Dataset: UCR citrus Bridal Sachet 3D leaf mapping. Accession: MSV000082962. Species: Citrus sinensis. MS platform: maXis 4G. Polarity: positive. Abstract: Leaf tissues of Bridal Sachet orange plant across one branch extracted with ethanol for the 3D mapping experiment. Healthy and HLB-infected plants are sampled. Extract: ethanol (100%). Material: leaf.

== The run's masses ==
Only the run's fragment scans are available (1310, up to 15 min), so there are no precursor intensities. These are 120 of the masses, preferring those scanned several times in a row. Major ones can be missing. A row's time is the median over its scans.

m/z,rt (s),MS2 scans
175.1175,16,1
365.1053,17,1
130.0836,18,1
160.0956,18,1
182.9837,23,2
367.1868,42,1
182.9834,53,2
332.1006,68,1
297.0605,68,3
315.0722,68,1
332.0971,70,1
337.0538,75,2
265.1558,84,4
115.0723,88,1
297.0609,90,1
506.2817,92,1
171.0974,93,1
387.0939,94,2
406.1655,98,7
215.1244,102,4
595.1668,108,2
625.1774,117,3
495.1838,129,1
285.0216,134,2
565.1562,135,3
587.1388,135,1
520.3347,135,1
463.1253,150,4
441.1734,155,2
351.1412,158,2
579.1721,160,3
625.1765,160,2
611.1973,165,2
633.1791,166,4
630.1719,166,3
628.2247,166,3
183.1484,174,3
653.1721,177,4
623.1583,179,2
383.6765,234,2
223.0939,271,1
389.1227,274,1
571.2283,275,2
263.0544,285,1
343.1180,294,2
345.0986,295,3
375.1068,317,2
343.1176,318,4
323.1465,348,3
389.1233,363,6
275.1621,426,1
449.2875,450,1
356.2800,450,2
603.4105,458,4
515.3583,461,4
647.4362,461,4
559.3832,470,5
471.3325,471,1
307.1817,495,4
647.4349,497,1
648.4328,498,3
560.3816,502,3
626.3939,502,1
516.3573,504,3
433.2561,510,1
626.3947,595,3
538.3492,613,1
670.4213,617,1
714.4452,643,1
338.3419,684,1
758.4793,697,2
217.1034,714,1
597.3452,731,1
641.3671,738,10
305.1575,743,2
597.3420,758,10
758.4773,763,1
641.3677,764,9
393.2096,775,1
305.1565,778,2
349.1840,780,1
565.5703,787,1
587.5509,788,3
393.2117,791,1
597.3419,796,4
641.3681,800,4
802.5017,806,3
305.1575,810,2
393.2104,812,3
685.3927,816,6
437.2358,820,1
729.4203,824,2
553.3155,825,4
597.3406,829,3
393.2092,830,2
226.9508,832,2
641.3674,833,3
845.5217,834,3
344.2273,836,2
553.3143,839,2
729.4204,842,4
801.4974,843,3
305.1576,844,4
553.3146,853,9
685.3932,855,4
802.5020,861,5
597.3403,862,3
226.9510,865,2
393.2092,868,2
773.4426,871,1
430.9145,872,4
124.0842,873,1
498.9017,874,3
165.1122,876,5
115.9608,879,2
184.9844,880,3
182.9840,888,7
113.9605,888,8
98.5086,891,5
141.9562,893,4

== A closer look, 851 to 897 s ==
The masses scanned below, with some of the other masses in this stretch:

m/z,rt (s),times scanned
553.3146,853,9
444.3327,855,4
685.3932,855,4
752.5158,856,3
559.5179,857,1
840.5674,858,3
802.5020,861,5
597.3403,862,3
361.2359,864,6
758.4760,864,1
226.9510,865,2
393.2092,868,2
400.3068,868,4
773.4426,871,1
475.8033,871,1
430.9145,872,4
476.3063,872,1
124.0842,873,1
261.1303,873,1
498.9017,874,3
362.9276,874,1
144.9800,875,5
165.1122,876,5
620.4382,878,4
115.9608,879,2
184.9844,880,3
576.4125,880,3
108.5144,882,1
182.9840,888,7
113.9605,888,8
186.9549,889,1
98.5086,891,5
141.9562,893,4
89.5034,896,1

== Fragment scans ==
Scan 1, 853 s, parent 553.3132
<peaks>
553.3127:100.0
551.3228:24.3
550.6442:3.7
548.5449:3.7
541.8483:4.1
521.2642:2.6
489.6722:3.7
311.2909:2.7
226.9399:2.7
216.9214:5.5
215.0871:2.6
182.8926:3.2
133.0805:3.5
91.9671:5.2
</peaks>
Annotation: Composition C28H50KO8+; not identified further. This ion alone may not settle the call.

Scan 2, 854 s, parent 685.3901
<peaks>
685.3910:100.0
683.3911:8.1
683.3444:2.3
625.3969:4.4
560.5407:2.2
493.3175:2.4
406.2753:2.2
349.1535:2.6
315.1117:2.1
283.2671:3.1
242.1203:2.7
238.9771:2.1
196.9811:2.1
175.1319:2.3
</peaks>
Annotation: Composition C34H62KO11+; not identified further. This ion alone may not settle the call.

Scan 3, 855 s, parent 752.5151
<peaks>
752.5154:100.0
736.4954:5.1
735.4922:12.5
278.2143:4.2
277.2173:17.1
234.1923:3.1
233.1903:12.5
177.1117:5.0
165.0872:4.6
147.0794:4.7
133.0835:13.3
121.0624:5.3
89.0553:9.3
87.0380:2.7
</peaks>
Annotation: Tentatively CC(C)(C)CC(C)(C)c1ccc(OCCOCCOCCOCCOCCOCCOCCOCCOCCOCCOCCOCCO)cc1 or a related isomer (C38H70O13, [M+NH4]+).
Possible structures for C38H70O13 [M+NH4]+ (probability): 46% CC(C)(C)CC(C)(C)c1ccc(OCCOCCOCCOCCOCCOCCOCCOCCOCCOCCOCCOCCO)cc1; 12% CCCCCCCCc1ccc(OCCOCCOCCOCCOCCOCCOCCOCCOCCOCCOCCOCCO)cc1; 42% other
Fragment ions: 147.0794 C10H11O+; 177.1117 C8H17O4+; 277.2173 C18H29O2+; 735.4922 C38H71O13+ loss of NH3; 752.5154 C38H74NO13+ precursor

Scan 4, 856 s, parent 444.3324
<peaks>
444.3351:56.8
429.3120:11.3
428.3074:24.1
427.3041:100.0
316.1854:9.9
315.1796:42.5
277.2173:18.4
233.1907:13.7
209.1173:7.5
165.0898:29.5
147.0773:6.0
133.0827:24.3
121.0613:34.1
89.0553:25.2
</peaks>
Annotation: [M+NH4]+ of C24H42O6, probably CC(C)(C)CC(C)(C)c1ccc(OCCOCCOCCOCCOCCO)cc1. Class: Benzene and substituted derivatives.
Possible structures for C24H42O6 [M+NH4]+ (probability): 73% CC(C)(C)CC(C)(C)c1ccc(OCCOCCOCCOCCOCCO)cc1; 5% CCCCCC(C)(C)c1ccc(OCCOCCOCCOCCOCCO)cc1; 22% other
Fragment ions: 165.0898 C10H13O2+; 209.1173 C12H17O3+; 315.1796 C16H27O6+ (piece *c1ccc(OCCOCCOCCOCCOCCO)cc1); 427.3041 C24H43O6+ loss of NH3; 444.3351 C24H46NO6+ precursor

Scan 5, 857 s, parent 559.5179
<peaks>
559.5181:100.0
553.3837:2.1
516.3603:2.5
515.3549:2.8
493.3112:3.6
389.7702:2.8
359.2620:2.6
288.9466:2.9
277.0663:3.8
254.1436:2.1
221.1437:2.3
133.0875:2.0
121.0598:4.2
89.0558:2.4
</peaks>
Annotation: Composition C34H68N2NaO2+; not identified further. This ion alone may not settle the call.

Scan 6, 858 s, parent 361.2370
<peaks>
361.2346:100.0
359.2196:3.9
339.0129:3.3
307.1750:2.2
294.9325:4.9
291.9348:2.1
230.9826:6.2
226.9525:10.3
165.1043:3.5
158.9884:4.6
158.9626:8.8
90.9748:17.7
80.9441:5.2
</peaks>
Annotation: Tentative composition C20H34NaO4+. This scan alone may not settle the call.

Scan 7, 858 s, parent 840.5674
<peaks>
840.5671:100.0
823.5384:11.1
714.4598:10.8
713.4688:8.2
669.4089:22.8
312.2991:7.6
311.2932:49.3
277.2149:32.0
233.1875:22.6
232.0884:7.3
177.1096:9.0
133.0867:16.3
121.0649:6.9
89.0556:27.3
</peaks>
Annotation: Composition C42H82NO15+; not identified further. This scan alone may not settle the call.
Fragment ions: 277.2149 C18H29O2+; 311.2932 C20H39O2+; 669.4089 C32H61O14+; 713.4688 C35H69O14+; 714.4598 C34H68NO14+; 823.5384 C42H79O15+ loss of NH3; 840.5671 C42H82NO15+ precursor

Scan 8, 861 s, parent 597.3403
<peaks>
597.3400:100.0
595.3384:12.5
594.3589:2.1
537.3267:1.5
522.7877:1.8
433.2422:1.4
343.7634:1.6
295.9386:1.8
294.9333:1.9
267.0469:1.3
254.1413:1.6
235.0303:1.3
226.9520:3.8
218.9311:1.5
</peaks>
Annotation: Composition C30H54KO9+; not identified further. This ion alone may not settle the call.

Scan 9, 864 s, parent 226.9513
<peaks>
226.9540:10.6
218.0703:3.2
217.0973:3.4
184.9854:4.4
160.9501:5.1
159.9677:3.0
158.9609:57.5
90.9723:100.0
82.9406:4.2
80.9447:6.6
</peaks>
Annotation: Likely salt cluster ion.

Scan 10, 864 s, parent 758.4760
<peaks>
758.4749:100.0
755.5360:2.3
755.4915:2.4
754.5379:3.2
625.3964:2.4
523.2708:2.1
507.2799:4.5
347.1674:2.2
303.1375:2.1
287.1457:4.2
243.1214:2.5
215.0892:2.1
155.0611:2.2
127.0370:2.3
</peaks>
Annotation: Tentative composition C32H72NO18+. This ion alone may not settle the call.

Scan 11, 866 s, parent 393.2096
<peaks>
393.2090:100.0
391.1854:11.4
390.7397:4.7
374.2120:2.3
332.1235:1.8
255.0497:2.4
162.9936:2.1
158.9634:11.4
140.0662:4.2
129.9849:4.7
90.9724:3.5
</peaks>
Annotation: Composition C16H34NaO9+; not identified further. This ion alone may not settle the call.

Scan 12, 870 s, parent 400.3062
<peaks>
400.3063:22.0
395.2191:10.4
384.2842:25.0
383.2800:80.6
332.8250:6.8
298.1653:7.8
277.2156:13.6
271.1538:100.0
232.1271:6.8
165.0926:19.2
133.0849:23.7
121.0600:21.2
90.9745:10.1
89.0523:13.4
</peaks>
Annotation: Tentative composition C22H42NO5+.
Fragment ions: 271.1538 C14H23O5+; 383.2800 C22H39O5+ loss of NH3; 400.3063 C22H42NO5+ precursor

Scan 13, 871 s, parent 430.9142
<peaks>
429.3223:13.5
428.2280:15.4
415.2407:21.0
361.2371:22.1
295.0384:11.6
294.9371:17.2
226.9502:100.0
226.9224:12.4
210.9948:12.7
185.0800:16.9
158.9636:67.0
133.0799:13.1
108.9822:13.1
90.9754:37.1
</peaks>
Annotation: Likely salt cluster ion. This scan alone may not settle the call.

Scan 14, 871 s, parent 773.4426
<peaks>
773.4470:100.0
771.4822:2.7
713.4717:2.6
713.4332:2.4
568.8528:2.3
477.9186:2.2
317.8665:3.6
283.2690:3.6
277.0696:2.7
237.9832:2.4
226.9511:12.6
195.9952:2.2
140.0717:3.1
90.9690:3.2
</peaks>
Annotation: Tentative composition C41H66NaO12+. This scan alone may not settle the call.

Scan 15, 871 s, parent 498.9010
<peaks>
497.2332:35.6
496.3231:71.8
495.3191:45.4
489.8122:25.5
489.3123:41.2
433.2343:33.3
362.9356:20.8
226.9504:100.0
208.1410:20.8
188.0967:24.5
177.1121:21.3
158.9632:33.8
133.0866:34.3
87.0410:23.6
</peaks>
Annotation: Likely salt cluster ion. This scan alone may not settle the call.

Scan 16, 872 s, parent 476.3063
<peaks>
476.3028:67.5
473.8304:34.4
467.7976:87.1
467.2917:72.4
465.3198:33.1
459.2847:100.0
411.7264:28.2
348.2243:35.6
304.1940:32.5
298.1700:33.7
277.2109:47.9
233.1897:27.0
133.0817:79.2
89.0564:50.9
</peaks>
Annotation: Tentative composition C20H46NO11+. This scan alone may not settle the call. Much of the strong signal is not assigned to this ion.

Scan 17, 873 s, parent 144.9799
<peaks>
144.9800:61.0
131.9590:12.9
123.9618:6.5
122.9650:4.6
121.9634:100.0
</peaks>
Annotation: Likely inorganic or metal-containing ion. This scan alone may not settle the call.

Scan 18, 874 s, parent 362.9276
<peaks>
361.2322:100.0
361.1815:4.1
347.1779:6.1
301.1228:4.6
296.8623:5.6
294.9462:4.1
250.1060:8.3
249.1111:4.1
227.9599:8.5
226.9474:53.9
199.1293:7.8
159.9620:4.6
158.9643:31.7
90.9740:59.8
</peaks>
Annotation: Likely salt cluster ion. This scan alone may not settle the call.

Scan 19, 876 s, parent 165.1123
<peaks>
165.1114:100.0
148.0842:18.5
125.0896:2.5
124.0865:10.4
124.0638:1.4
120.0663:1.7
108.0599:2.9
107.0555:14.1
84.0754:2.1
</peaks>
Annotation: Composition C8H13N4+; not identified further. This scan alone may not settle the call.

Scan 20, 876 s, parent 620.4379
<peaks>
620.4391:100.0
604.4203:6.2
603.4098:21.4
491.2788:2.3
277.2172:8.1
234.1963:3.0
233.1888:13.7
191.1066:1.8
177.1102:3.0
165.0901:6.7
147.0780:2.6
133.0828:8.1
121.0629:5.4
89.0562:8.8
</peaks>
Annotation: Tentatively Igepal CA, CC(C)(C)CC(C)(C)c1ccc(OCCOCCOCCOCCOCCOCCOCCOCCOCCO)cc1 (C32H58O10, [M+NH4]+).
Possible structures for C32H58O10 [M+NH4]+ (probability): 58% Igepal CA, CC(C)(C)CC(C)(C)c1ccc(OCCOCCOCCOCCOCCOCCOCCOCCOCCO)cc1; 13% CCCCCCCCc1ccc(OCCOCCOCCOCCOCCOCCOCCOCCOCCO)cc1; 29% other
Fragment ions: 165.0901 C10H13O2+; 177.1102 C8H17O4+; 191.1066 C12H15O2+; 277.2172 C18H29O2+; 491.2788 C24H43O10+; 603.4098 C32H59O10+ loss of NH3; 620.4391 C32H62NO10+ precursor

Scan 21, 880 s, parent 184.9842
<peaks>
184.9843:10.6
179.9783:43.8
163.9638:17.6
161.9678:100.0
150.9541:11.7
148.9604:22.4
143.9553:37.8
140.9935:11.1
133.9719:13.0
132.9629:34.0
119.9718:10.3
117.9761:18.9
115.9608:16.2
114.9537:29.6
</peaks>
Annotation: Likely inorganic or metal-containing ion.

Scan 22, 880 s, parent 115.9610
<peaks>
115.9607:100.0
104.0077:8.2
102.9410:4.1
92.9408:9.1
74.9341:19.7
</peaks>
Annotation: Likely inorganic or metal-containing ion. This scan alone may not settle the call.

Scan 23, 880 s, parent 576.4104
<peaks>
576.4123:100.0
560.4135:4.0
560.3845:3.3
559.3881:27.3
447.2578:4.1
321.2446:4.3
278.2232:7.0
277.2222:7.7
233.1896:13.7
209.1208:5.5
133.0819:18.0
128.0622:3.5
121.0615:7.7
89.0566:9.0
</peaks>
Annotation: Composition C30H58NO9+; not identified further. This scan alone may not settle the call.

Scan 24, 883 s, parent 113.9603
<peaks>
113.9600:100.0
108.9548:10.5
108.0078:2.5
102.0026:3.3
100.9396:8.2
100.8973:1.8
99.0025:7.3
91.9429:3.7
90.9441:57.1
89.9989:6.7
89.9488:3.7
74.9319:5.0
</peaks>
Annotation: Likely inorganic or metal-containing ion.

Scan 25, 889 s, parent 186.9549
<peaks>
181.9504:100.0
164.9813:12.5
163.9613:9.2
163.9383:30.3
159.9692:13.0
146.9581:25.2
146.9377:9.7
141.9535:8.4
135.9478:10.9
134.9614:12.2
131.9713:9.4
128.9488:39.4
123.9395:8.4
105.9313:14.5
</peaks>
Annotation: Likely inorganic or metal-containing ion.

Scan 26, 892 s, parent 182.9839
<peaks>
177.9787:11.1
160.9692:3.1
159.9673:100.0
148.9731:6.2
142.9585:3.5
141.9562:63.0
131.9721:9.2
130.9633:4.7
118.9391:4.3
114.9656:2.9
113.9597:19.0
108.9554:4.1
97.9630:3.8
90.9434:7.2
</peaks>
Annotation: Likely inorganic or metal-containing ion.

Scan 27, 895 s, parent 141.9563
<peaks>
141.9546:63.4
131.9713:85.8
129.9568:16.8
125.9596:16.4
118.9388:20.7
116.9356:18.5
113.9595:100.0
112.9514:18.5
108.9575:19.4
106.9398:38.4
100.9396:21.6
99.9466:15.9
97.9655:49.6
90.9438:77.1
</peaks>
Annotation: Likely inorganic or metal-containing ion.

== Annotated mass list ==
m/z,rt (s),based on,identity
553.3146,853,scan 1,"probably C28H50KO8+, in a PEG-type series, so probably a contaminant"
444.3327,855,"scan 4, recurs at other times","likely CC(C)(C)CC(C)(C)c1ccc(OCCOCCOCCOCCOCCO)cc1, C24H42O6 [M+NH4]+, usually a lab contaminant (perhaps background, or a peak's tail)"
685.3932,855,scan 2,"probably C34H62KO11+, in a PEG-type series, so probably a contaminant"
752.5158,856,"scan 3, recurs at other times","tentatively CC(C)(C)CC(C)(C)c1ccc(OCCOCCOCCOCCOCCOCCOCCOCCOCCOCCOCCOCCO)cc1 or an isomer, C38H70O13 [M+NH4]+, usually a lab contaminant (perhaps background, or a peak's tail)"
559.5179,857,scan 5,probably C34H68N2NaO2+
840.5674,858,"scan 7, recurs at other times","probably C42H82NO15+ (perhaps background, or a peak's tail)"
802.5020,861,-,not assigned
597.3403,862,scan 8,"probably C30H54KO9+, in a PEG-type series, so probably a contaminant"
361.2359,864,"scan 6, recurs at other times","tentatively C20H34NaO4+ (perhaps background, or a peak's tail)"
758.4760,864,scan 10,tentatively C32H72NO18+
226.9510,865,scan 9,probably a salt cluster ion
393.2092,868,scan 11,probably C16H34NaO9+
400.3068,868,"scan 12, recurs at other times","tentatively C22H42NO5+ (perhaps background, or a peak's tail)"
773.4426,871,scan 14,"tentatively C41H66NaO12+, in a PEG-type series, so probably a contaminant"
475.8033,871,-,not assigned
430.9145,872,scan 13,probably a salt cluster ion
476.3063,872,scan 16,tentatively C20H46NO11+ (the spectrum may be mixed)
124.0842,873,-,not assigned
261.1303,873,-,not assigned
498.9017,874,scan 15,probably a salt cluster ion
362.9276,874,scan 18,probably a salt cluster ion
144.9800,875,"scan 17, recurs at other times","probably an inorganic or metal-containing ion (perhaps background, or a peak's tail)"
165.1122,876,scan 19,probably C8H13N4+
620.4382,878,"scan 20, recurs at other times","tentatively Igepal CA, C32H58O10 [M+NH4]+, usually a lab contaminant (perhaps background, or a peak's tail)"
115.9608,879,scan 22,probably an inorganic or metal-containing ion
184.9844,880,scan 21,probably an inorganic or metal-containing ion
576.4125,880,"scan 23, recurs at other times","probably C30H58NO9+ (perhaps background, or a peak's tail)"
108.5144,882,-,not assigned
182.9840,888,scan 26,probably an inorganic or metal-containing ion
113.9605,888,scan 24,probably an inorganic or metal-containing ion
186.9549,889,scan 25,probably an inorganic or metal-containing ion
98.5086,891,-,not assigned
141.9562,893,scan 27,probably an inorganic or metal-containing ion
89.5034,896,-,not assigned